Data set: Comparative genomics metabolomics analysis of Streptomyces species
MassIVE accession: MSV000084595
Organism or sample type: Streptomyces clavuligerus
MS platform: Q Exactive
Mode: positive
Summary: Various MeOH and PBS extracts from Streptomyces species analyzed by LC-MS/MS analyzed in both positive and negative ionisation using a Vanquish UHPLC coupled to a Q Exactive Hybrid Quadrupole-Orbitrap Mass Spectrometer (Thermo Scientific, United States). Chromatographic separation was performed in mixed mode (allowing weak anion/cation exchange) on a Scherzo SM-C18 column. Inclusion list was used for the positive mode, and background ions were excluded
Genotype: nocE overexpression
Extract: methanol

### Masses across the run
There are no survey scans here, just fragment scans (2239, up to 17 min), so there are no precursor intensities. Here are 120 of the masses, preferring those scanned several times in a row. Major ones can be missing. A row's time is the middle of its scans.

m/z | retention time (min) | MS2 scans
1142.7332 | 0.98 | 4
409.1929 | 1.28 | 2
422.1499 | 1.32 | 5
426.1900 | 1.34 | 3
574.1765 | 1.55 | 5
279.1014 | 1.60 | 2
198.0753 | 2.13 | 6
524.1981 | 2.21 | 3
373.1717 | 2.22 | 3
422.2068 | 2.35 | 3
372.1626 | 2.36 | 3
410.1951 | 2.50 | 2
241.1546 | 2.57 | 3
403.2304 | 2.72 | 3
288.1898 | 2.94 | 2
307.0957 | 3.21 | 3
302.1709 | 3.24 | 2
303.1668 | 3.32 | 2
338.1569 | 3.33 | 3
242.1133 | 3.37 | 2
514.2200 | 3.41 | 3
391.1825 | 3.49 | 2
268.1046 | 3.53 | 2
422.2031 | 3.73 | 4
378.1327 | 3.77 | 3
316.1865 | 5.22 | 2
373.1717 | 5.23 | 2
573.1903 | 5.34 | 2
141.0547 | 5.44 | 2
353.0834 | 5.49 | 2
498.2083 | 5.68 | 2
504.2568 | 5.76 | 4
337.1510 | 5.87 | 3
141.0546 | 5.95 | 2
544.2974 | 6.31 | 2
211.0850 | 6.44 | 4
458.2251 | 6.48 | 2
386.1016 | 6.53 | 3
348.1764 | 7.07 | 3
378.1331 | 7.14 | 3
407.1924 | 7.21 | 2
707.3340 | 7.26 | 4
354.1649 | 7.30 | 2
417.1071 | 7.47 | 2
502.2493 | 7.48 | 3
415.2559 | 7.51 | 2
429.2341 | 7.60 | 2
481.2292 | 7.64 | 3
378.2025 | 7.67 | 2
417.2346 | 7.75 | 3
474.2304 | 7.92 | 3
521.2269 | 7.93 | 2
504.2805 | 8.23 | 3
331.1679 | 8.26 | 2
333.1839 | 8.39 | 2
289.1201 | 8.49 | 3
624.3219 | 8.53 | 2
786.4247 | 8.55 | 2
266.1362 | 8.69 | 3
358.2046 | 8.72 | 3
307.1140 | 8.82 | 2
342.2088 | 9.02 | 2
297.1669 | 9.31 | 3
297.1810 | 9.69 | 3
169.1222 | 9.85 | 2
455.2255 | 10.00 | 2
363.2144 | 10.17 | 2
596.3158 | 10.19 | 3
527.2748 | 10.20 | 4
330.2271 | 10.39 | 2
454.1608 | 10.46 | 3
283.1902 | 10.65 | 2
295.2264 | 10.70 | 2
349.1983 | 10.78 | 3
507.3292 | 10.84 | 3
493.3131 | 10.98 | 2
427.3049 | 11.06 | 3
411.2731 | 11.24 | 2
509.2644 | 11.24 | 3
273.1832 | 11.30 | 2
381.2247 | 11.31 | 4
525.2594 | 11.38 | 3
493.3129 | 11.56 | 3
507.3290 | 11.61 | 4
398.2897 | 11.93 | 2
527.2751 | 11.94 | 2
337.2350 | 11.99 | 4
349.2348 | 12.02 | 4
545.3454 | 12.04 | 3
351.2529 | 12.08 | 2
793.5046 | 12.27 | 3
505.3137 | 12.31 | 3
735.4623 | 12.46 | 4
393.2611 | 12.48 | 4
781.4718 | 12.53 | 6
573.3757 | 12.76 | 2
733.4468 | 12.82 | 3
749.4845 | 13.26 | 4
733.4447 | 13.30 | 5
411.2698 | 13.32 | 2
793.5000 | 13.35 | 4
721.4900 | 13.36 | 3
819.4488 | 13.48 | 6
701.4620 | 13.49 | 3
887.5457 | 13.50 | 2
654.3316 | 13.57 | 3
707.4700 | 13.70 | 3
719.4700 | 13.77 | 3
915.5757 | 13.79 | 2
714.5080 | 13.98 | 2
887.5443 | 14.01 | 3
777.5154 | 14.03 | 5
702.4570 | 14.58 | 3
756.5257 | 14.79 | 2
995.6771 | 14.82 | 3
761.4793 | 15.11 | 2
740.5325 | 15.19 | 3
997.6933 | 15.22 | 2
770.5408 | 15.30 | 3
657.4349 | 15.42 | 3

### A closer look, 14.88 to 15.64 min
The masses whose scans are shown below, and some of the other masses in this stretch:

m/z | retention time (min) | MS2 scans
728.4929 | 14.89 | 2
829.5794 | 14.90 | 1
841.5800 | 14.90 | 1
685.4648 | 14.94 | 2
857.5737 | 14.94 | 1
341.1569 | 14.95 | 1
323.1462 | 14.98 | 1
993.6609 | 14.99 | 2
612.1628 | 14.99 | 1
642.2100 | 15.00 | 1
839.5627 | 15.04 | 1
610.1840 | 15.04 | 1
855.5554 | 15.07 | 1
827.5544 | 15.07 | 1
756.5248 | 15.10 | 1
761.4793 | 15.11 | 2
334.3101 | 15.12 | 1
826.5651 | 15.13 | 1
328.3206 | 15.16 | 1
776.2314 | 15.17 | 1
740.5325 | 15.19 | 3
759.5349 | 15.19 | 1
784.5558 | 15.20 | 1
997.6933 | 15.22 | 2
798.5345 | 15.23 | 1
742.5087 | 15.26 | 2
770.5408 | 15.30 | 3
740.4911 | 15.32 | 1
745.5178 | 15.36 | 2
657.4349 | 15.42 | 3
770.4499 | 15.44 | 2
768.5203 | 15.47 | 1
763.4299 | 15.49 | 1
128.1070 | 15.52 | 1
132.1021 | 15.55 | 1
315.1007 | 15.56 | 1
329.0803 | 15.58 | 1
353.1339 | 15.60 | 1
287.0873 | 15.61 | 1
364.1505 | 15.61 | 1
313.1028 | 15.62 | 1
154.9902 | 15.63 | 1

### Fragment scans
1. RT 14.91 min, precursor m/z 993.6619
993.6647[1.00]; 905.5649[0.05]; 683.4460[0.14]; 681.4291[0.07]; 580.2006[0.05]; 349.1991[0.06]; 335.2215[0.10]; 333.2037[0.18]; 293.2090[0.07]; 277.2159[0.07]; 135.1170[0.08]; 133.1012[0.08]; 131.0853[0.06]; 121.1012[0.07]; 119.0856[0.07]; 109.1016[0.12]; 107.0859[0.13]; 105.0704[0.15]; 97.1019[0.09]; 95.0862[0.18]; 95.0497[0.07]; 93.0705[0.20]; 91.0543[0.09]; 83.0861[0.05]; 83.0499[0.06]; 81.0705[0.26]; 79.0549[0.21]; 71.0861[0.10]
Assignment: Low-mass fragments fit 135.1170 C10H15+, 133.1012 C10H13+, 131.0853 C10H11+, 121.1012 C9H13+, 119.0856 C9H11+, 109.1016 C8H13+, 107.0859 C8H11+, 105.0704 C8H9+, 95.0497 C6H7O+, 93.0705 C7H9+, 91.0543 C7H7+, 83.0861 C6H11+, 81.0705 C6H9+, 71.0861 C5H11+. Possible markers: 91.0543 (benzyl or tropylium).

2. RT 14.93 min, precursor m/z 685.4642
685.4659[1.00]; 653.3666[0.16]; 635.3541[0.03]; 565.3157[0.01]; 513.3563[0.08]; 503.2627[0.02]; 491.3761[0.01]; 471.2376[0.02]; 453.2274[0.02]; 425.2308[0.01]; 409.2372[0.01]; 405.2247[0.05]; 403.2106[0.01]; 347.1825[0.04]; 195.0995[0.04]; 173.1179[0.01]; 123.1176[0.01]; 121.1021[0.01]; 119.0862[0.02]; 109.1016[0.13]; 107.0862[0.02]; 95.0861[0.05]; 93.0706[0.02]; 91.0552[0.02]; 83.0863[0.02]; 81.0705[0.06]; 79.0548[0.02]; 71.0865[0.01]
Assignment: Ion formula C39H66NaO8+; adduct and structure open. (p = 0.93).
Peak assignments:
71.0865 C5H11+
79.0548 C6H7+
81.0705 C6H9+
83.0863 C6H11+
91.0552 C7H7+
93.0706 C7H9+
95.0861 C7H11+
107.0862 C8H11+
109.1016 C8H13+
119.0862 C9H11+
121.1021 C9H13+
123.1176 C9H15+
173.1179 C9H17O3+
195.0995 C9H16NaO3+
347.1825 C18H28NaO5+
403.2106 C21H32NaO6+
405.2247 C21H34NaO6+
425.2308 C24H34NaO5+
503.2627 C26H40NaO8+ (loss of C13H26)
513.3563 C30H50NaO5+ (loss of C9H16O3)
685.4659 C39H66NaO8+ (precursor)

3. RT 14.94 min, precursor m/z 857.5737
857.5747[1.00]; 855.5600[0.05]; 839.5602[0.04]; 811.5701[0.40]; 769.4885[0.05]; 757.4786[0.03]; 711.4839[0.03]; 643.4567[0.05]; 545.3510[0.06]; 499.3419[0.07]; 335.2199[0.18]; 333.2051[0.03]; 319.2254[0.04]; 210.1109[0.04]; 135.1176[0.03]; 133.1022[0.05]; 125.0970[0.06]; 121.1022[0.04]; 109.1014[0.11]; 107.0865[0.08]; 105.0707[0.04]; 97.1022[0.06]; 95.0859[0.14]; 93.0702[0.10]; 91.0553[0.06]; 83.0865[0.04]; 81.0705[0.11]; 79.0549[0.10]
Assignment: Losses from the precursor: CH2O2 to 811.5701. Low-mass fragments fit 109.1014 C8H13+, 95.0859 C7H11+, 93.0702 C7H9+, 81.0705 C6H9+.

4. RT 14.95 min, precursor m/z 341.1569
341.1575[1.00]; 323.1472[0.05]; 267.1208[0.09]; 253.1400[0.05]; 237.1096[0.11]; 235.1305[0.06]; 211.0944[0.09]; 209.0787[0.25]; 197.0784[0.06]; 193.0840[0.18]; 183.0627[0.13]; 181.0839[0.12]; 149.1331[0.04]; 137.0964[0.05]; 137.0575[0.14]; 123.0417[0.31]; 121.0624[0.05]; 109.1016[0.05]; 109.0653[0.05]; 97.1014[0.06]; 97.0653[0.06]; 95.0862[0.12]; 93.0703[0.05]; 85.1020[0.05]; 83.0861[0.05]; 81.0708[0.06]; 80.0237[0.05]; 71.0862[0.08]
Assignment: C15H26NaO7+; most likely C15H26O7 as [M+Na]+. No structure assigned. (p = 0.90).
Peak assignments:
71.0862 C5H11+
81.0708 C6H9+
83.0861 C6H11+
85.1020 C6H13+
93.0703 C7H9+
95.0862 C7H11+
97.0653 C6H9O+
97.1014 C7H13+
109.0653 C7H9O+
109.1016 C8H13+
121.0624 C6H10NaO+
123.0417 C5H8NaO2+
137.0575 C6H10NaO2+
137.0964 C9H13O+
149.1331 C11H17+ (loss of C4H9NaO7)
181.0839 C8H14NaO3+ (loss of C7H12O4)
183.0627 C7H12NaO4+ (loss of C8H14O3)
193.0840 C9H14NaO3+ (loss of C6H12O4)
197.0784 C8H14NaO4+ (loss of C7H12O3)
209.0787 C9H14NaO4+ (loss of C6H12O3)
211.0944 C9H16NaO4+ (loss of C6H10O3)
235.1305 C12H20NaO3+ (loss of C3H6O4)
237.1096 C11H18NaO4+ (loss of C4H8O3)
267.1208 C12H20NaO5+ (loss of C3H6O2)
323.1472 C15H24NaO6+ (loss of H2O)
341.1575 C15H26NaO7+ (precursor)

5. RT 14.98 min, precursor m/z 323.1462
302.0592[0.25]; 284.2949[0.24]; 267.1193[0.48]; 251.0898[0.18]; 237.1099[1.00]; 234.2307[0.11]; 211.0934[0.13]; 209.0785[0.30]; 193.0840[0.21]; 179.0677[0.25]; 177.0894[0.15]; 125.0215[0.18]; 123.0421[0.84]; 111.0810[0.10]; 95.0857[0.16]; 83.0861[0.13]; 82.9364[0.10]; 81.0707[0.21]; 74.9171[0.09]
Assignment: C15H24NaO6+; most likely C15H24O6 as [M+Na]+. No structure assigned. A better scan would help confirm this. (p = 0.91).
Candidates for C15H24O6 [M+Na]+, with the chance of each:
C=CCOC1C(C2COC(C)(C)O2)OC2OC(C)(C)OC21: 0.06
C=CCC1(O)C(C2COC(C)(C)O2)OC2OC(C)(C)OC21: 0.05
C=CC1(O)C2OC(C)(C)OC2OC1(C)C1COC(C)(C)O1: 0.03
none of these: 0.86
Peak assignments:
81.0707 C6H9+
83.0861 C6H11+
95.0857 C7H11+
111.0810 C7H11O+
123.0421 C5H8NaO2+
125.0215 C4H6NaO3+ (loss of C11H18O3)
177.0894 C9H14NaO2+ (loss of C6H10O4)
179.0677 C8H12NaO3+ (loss of C7H12O3)
193.0840 C9H14NaO3+ (loss of C6H10O3)
209.0785 C9H14NaO4+ (loss of C6H10O2)
211.0934 C9H16NaO4+ (loss of C6H8O2)
237.1099 C11H18NaO4+ (loss of C4H6O2)
251.0898 C11H16NaO5+ (loss of C4H8O)

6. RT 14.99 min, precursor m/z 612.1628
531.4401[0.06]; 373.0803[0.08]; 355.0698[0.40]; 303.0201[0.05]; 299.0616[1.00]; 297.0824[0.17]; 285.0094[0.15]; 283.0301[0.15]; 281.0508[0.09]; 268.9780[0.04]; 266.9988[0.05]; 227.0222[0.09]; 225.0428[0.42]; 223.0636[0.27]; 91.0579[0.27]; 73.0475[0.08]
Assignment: Reads as siloxane background ion. (p = 0.95)

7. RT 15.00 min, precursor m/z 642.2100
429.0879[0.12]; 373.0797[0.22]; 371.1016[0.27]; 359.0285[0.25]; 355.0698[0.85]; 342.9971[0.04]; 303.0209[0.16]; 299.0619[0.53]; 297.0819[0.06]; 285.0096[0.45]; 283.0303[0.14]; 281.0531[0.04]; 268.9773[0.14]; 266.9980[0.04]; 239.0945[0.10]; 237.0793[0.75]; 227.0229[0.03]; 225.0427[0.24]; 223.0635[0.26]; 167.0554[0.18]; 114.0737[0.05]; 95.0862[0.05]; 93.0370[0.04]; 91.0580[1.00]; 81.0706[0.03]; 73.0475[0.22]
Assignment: Reads as siloxane background ion. (p = 0.95)

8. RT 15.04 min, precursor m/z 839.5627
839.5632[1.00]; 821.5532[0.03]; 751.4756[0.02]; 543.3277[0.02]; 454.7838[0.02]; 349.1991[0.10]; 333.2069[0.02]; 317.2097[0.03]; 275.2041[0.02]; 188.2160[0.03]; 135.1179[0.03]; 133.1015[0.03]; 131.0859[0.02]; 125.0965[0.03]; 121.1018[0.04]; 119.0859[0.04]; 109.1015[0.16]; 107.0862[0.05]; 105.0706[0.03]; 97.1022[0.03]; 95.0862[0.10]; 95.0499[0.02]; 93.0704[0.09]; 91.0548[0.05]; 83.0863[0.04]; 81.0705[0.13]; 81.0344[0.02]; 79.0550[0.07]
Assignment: Ion formula probably C45H79N2O12+. Another ion of the same compound would help confirm this. (p = 0.63).
Peak assignments:
79.0550 C6H7+
81.0344 C5H5O+
81.0705 C6H9+
83.0863 C6H11+
91.0548 C7H7+
93.0704 C7H9+
95.0499 C6H7O+
95.0862 C7H11+
97.1022 C7H13+
105.0706 C8H9+
107.0862 C8H11+
109.1015 C8H13+
119.0859 C9H11+
121.1018 C9H13+
125.0965 C8H13O+
131.0859 C10H11+
133.1015 C10H13+
135.1179 C10H15+
333.2069 C20H29O4+
543.3277 C27H47N2O9+
751.4756 C40H67N2O11+ (loss of C5H12O)
821.5532 C45H77N2O11+ (loss of H2O)
839.5632 C45H79N2O12+ (precursor)

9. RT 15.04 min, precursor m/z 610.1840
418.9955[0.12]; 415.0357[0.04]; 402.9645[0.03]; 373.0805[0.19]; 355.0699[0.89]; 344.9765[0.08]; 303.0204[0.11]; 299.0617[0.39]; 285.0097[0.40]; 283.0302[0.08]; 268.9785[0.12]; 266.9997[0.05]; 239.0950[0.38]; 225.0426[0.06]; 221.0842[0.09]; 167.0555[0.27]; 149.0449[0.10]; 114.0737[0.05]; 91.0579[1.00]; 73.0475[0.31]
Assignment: Reads as siloxane background ion. (p = 0.95)

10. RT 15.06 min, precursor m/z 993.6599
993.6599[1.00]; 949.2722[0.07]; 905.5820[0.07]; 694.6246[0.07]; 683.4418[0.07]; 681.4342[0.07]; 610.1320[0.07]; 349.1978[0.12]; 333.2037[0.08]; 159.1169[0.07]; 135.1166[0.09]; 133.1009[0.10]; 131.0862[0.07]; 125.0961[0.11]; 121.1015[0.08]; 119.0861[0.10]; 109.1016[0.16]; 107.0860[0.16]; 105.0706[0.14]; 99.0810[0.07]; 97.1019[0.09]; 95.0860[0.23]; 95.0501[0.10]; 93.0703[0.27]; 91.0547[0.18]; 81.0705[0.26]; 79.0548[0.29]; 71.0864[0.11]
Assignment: Low-mass fragments fit 159.1169 C12H15+, 135.1166 C10H15+, 133.1009 C10H13+, 131.0862 C10H11+, 125.0961 C8H13O+, 121.1015 C9H13+, 119.0861 C9H11+, 109.1016 C8H13+, 107.0860 C8H11+, 99.0810 C6H11O+, 95.0860 C7H11+, 93.0703 C7H9+, 91.0547 C7H7+, 81.0705 C6H9+, 79.0548 C6H7+. Possible markers: 91.0547 (benzyl or tropylium).

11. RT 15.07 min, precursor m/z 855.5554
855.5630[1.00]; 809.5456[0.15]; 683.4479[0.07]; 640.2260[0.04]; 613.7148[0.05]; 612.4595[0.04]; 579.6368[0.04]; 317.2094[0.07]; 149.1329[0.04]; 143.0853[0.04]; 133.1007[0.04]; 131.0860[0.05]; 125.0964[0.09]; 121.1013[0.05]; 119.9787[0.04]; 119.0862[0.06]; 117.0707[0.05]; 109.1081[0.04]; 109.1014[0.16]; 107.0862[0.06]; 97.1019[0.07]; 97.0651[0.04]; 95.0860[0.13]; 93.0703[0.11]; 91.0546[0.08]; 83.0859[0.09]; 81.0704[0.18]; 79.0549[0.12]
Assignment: Low-mass fragments fit 149.1329 C11H17+, 143.0853 C11H11+, 131.0860 C10H11+, 125.0964 C8H13O+, 121.1013 C9H13+, 109.1014 C8H13+, 107.0862 C8H11+, 97.0651 C6H9O+, 95.0860 C7H11+, 93.0703 C7H9+, 91.0546 C7H7+, 83.0859 C6H11+, 81.0704 C6H9+. Possible markers: 91.0546 (benzyl or tropylium).

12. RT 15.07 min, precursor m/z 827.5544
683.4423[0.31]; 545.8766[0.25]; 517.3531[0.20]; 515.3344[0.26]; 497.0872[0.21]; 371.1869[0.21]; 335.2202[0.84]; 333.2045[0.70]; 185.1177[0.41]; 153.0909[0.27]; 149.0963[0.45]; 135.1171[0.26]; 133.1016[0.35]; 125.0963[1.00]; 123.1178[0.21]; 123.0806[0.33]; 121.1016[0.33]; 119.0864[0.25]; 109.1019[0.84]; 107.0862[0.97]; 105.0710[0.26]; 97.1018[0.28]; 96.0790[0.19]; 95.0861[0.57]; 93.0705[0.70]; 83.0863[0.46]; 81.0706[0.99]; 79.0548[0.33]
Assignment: Low-mass fragments fit 149.0963 C10H13O+, 135.1171 C10H15+, 133.1016 C10H13+, 125.0963 C8H13O+, 123.0806 C8H11O+, 121.1016 C9H13+, 107.0862 C8H11+, 97.1018 C7H13+, 95.0861 C7H11+, 79.0548 C6H7+.

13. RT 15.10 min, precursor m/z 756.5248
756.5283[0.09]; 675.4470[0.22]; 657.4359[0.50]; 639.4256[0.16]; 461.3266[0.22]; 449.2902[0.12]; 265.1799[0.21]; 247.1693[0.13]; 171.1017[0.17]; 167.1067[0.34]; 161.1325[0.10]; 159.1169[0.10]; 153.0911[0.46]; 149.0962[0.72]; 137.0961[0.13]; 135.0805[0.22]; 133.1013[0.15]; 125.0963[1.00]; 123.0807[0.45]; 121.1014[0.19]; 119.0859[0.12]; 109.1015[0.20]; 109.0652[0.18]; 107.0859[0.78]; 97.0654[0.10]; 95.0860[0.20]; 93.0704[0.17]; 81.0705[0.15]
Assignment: [M+NH4]+ of C41H70O11; a weak lead is COCC1(O)OC(C2CC(C)C(C3(C)CCC(C4(C)CC(C)C5(OC(CC6CCC(C)C(C(C)C(=O)O)O6)CC(OC)C5C)O4)O3)O2)C(C)CC1C or something close to it. (p = 0.52).
Peak assignments:
81.0705 C6H9+
93.0704 C7H9+
95.0860 C7H11+
97.0654 C6H9O+
107.0859 C8H11+
109.0652 C7H9O+
109.1015 C8H13+
119.0859 C9H11+
121.1014 C9H13+
123.0807 C8H11O+
125.0963 C8H13O+
133.1013 C10H13+
135.0805 C9H11O+
137.0961 C9H13O+
149.0962 C10H13O+
153.0911 C9H13O2+
159.1169 C12H15+
161.1325 C12H17+
167.1067 C10H15O2+
171.1017 C9H15O3+
247.1693 C16H23O2+
265.1799 C16H25O3+
449.2902 C26H41O6+
461.3266 C28H45O5+
639.4256 C39H59O7+
657.4359 C39H61O8+
675.4470 C39H63O9+
756.5283 C41H74NO11+ (precursor)

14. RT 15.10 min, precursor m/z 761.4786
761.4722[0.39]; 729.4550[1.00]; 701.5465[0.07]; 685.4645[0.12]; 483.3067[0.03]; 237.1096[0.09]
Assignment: Comes out with scan 13, and the two masses fit one molecule, C41H70O11, as [M+NH4]+ there and [M+Na]+ here. From this scan alone: [M+Na]+ of C41H70O11; a weak lead is COC1CC(CC2CCC(C)C(C(C)C(=O)O)O2)OC2(OC(C)(C3CCC(C)(C4OC(C5OC(CO)(OC)C(C)CC5C)CC4C)O3)CC2C)C1C or something close to it. (p = 0.51).
Candidates for C41H70O11 [M+Na]+, with the chance of each:
COC1CC(CC2CCC(C)C(C(C)C(=O)O)O2)OC2(OC(C)(C3CCC(C)(C4OC(C5OC(CO)(OC)C(C)CC5C)CC4C)O3)CC2C)C1C: 0.09
COC1CC(CC2CCC(C)C(C(C)C(=O)O)O2)OC2(OC(C)(C3CCC(C)(C4OC(C5OC(OC)(OC)C(C)CC5C)CC4C)O3)CC2C)C1C (in silico): 0.04
none of these: 0.87
Peak assignments:
237.1096 C11H18NaO4+
685.4645 C39H66NaO8+ (loss of C2H4O3)
729.4550 C40H66NaO10+ (loss of CH4O)

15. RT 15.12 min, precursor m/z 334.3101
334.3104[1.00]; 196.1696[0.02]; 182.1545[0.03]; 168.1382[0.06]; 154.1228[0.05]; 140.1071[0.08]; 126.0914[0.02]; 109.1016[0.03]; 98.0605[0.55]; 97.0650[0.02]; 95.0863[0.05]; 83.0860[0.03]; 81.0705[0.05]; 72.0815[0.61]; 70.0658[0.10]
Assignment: Ion formula C22H40NO+; adduct and structure open. (p = 1.00). Class: Pyrrolidines.
Peak assignments:
70.0658 C4H8N+
72.0815 C4H10N+
81.0705 C6H9+
83.0860 C6H11+
95.0863 C7H11+
98.0605 C5H8NO+
109.1016 C8H13+
140.1071 C8H14NO+ (loss of C14H26)
154.1228 C9H16NO+ (loss of C13H24)
168.1382 C10H18NO+ (loss of C12H22)
182.1545 C11H20NO+ (loss of C11H20)
334.3104 C22H40NO+ (precursor)

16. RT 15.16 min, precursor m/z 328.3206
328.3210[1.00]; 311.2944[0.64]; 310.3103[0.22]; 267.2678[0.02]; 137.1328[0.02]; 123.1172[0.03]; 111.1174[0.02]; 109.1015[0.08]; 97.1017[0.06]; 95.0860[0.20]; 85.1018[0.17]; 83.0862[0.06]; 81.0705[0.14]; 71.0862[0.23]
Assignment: [M+H]+ of C20H41NO2; probably NAE 18:0, CCCCCCCCCCCCCCCCCC(=O)NCCO or a near isomer. (p = 0.82).
Peak assignments:
71.0862 C5H11+
81.0705 C6H9+
83.0862 C6H11+
85.1018 C6H13+
95.0860 C7H11+
97.1017 C7H13+
109.1015 C8H13+
123.1172 C9H15+
310.3103 C20H40NO+ (loss of H2O)
311.2944 C20H39O2+ (loss of NH3)
328.3210 C20H42NO2+ (precursor)

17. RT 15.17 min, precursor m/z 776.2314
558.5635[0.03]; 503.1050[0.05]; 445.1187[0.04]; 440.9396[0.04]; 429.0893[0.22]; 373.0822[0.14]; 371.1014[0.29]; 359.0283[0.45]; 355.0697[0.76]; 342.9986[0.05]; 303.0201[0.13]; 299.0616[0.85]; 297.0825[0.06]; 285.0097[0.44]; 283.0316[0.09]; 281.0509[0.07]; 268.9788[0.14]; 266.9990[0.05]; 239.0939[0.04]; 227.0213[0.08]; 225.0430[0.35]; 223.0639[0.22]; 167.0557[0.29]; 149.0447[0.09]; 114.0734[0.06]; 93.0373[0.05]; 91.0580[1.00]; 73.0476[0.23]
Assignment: Reads as siloxane background ion. (p = 0.95)

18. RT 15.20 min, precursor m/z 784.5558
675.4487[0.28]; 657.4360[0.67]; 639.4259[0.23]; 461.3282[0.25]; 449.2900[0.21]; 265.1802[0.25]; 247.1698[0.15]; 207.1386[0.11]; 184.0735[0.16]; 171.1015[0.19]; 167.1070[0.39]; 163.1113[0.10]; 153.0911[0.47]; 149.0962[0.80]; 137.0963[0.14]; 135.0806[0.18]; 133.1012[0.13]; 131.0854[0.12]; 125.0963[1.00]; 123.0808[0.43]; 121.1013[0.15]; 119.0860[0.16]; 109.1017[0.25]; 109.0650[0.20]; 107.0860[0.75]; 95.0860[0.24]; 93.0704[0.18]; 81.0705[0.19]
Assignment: C43H78NO11+; most likely C43H74O11 as [M+NH4]+. No structure assigned. (p = 0.91).
Peak assignments:
81.0705 C6H9+
93.0704 C7H9+
95.0860 C7H11+
107.0860 C8H11+
109.0650 C7H9O+
109.1017 C8H13+
119.0860 C9H11+
121.1013 C9H13+
123.0808 C8H11O+
125.0963 C8H13O+
131.0854 C10H11+
133.1012 C10H13+
135.0806 C9H11O+
137.0963 C9H13O+
149.0962 C10H13O+
153.0911 C9H13O2+
163.1113 C11H15O+
167.1070 C10H15O2+
171.1015 C9H15O3+
207.1386 C13H19O2+
247.1698 C16H23O2+
265.1802 C16H25O3+
449.2900 C26H41O6+
461.3282 C28H45O5+

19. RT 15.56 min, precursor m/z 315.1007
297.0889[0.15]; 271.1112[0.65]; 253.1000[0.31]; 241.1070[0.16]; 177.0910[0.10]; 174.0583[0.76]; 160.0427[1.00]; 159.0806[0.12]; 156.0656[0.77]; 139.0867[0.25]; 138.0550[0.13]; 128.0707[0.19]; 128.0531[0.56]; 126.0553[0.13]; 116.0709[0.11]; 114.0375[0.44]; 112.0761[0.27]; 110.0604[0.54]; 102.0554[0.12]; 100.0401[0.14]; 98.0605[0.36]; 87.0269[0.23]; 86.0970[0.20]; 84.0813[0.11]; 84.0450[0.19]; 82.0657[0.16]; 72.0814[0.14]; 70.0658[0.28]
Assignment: C13H19N2O5S+; most likely C13H18N2O5S as [M+H]+. No structure assigned. (p = 0.96).
Peak assignments:
70.0658 C4H8N+
72.0814 C4H10N+
82.0657 C5H8N+
84.0450 C4H6NO+
84.0813 C5H10N+
86.0970 C5H12N+
87.0269 C4H7S+
98.0605 C5H8NO+
100.0401 C4H6NO2+
102.0554 C4H8NO2+
110.0604 C6H8NO+
112.0761 C6H10NO+
114.0375 C5H8NS+
116.0709 C5H10NO2+ (loss of C8H9NO3S)
126.0553 C6H8NO2+ (loss of C7H11NO3S)
128.0531 C6H10NS+ (loss of C7H9NO5)
128.0707 C6H10NO2+ (loss of C7H9NO3S)
138.0550 C7H8NO2+ (loss of C6H11NO3S)
139.0867 C7H11N2O+ (loss of C6H8O4S)
156.0656 C7H10NO3+ (loss of C6H9NO2S)
159.0806 C11H11O+ (loss of C2H8N2O4S)
160.0427 C6H10NO2S+ (loss of C7H9NO3)
174.0583 C7H12NO2S+ (loss of C6H7NO3)
177.0910 C11H13O2+ (loss of C2H6N2O3S)
241.1070 C12H17O5+ (loss of CH2N2S)
253.1000 C12H17N2O2S+ (loss of CH2O3)
271.1112 C12H19N2O3S+ (loss of CO2)

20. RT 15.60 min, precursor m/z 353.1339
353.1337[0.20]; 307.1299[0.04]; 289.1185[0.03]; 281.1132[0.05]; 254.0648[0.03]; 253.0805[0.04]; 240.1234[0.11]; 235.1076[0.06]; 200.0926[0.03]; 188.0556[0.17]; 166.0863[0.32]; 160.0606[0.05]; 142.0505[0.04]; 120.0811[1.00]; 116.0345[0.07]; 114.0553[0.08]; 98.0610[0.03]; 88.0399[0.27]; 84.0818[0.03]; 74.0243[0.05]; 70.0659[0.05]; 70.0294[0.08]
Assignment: C16H21N2O7+; most likely C16H20N2O7 as [M+H]+. No structure assigned. (p = 0.98). Class: Carboxylic acids and derivatives.
Peak assignments:
70.0294 C3H4NO+
70.0659 C4H8N+
74.0243 C2H4NO2+
88.0399 C3H6NO2+
114.0553 C5H8NO2+
116.0345 C4H6NO3+
120.0811 C8H10N+
160.0606 C6H10NO4+ (loss of C10H11NO3)
166.0863 C9H12NO2+ (loss of C7H9NO5)
188.0556 C7H10NO5+ (loss of C9H11NO2)
235.1076 C12H15N2O3+ (loss of C4H6O4)
240.1234 C12H18NO4+ (loss of C4H3NO3)
281.1132 C13H17N2O5+ (loss of C3H4O2)
307.1299 C15H19N2O5+ (loss of CH2O2)
353.1337 C16H21N2O7+ (precursor)

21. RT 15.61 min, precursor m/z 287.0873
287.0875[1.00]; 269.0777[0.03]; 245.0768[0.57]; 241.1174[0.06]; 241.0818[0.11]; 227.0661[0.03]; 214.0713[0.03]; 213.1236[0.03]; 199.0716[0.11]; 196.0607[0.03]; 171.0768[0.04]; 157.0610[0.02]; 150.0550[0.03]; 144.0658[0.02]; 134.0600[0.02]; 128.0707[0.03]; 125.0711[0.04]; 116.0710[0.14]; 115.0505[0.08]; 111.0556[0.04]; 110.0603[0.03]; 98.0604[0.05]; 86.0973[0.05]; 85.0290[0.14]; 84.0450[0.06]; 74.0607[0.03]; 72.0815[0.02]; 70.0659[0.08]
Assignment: Ion formula C11H15N2O7+; adduct and structure open. (p = 0.99). Class: Carboxylic acids and derivatives.
Peak assignments:
70.0659 C4H8N+
72.0815 C4H10N+
74.0607 C3H8NO+
84.0450 C4H6NO+
85.0290 C4H5O2+
86.0973 C5H12N+
98.0604 C5H8NO+ (loss of C6H7NO6)
110.0603 C6H8NO+ (loss of C5H7NO6)
111.0556 C5H7N2O+ (loss of C6H8O6)
115.0505 C4H7N2O2+ (loss of C7H8O5)
116.0710 C5H10NO2+ (loss of C6H5NO5)
125.0711 C6H9N2O+ (loss of C5H6O6)
128.0707 C6H10NO2+ (loss of C5H5NO5)
134.0600 C8H8NO+ (loss of C3H7NO6)
144.0658 C6H10NO3+ (loss of C5H5NO4)
150.0550 C8H8NO2+ (loss of C3H7NO5)
157.0610 C6H9N2O3+ (loss of C5H6O4)
171.0768 C7H11N2O3+ (loss of C4H4O4)
196.0607 C9H10NO4+ (loss of C2H5NO3)
199.0716 C8H11N2O4+ (loss of C3H4O3)
214.0713 C9H12NO5+ (loss of C2H3NO2)
227.0661 C9H11N2O5+ (loss of C2H4O2)
241.0818 C10H13N2O5+ (loss of CH2O2)
245.0768 C9H13N2O6+ (loss of C2H2O)
269.0777 C11H13N2O6+ (loss of H2O)
287.0875 C11H15N2O7+ (precursor)

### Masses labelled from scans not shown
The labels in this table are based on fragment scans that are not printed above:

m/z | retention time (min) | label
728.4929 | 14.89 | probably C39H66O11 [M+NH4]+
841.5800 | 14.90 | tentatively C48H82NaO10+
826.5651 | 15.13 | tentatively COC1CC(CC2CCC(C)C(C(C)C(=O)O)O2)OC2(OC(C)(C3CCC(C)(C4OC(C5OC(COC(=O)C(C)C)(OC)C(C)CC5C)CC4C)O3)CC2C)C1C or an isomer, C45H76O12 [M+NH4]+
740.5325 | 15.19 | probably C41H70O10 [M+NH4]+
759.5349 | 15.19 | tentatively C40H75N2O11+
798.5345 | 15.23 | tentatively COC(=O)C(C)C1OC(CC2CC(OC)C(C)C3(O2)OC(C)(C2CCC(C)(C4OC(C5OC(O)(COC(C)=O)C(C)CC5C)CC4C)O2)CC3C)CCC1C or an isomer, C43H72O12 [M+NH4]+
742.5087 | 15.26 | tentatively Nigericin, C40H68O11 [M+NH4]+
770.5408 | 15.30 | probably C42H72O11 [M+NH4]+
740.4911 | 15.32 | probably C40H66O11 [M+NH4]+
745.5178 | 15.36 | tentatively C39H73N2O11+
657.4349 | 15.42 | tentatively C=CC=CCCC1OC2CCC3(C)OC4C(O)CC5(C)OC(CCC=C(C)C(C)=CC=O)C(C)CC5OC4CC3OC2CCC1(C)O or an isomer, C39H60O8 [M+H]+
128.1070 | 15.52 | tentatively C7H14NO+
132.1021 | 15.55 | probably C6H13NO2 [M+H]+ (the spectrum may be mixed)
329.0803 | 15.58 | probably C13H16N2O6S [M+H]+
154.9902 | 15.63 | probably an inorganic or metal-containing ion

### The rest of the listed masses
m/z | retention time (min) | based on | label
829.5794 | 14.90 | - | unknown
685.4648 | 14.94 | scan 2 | C39H66NaO8+
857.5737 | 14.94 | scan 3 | unknown
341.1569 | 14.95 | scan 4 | probably C15H26O7 [M+Na]+
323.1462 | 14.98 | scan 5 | probably C15H24O6 [M+Na]+
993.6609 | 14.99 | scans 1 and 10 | unknown
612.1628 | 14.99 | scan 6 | probably a siloxane background ion
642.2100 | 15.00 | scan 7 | probably a siloxane background ion
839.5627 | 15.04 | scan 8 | tentatively C45H79N2O12+
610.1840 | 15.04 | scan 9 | probably a siloxane background ion
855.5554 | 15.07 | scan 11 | unknown
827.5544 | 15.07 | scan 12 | unknown
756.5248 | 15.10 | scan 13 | tentatively COCC1(O)OC(C2CC(C)C(C3(C)CCC(C4(C)CC(C)C5(OC(CC6CCC(C)C(C(C)C(=O)O)O6)CC(OC)C5C)O4)O3)O2)C(C)CC1C or an isomer, C41H70O11 [M+NH4]+
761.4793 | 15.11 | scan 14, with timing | tentatively COC1CC(CC2CCC(C)C(C(C)C(=O)O)O2)OC2(OC(C)(C3CCC(C)(C4OC(C5OC(CO)(OC)C(C)CC5C)CC4C)O3)CC2C)C1C or an isomer, C41H70O11 [M+Na]+, though it may just be [M+Na]+ of the molecule that gives 756.5248 (C41H70O11)
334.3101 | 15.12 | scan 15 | C22H40NO+
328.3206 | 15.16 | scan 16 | likely NAE 18:0 or an isomer, C20H41NO2 [M+H]+
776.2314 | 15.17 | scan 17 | probably a siloxane background ion
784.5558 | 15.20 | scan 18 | probably C43H74O11 [M+NH4]+
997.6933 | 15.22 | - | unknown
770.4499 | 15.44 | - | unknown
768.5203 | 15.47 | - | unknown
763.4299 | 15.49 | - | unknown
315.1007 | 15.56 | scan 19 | probably C13H18N2O5S [M+H]+
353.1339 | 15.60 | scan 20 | probably C16H20N2O7 [M+H]+
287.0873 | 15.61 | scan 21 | C11H15N2O7+
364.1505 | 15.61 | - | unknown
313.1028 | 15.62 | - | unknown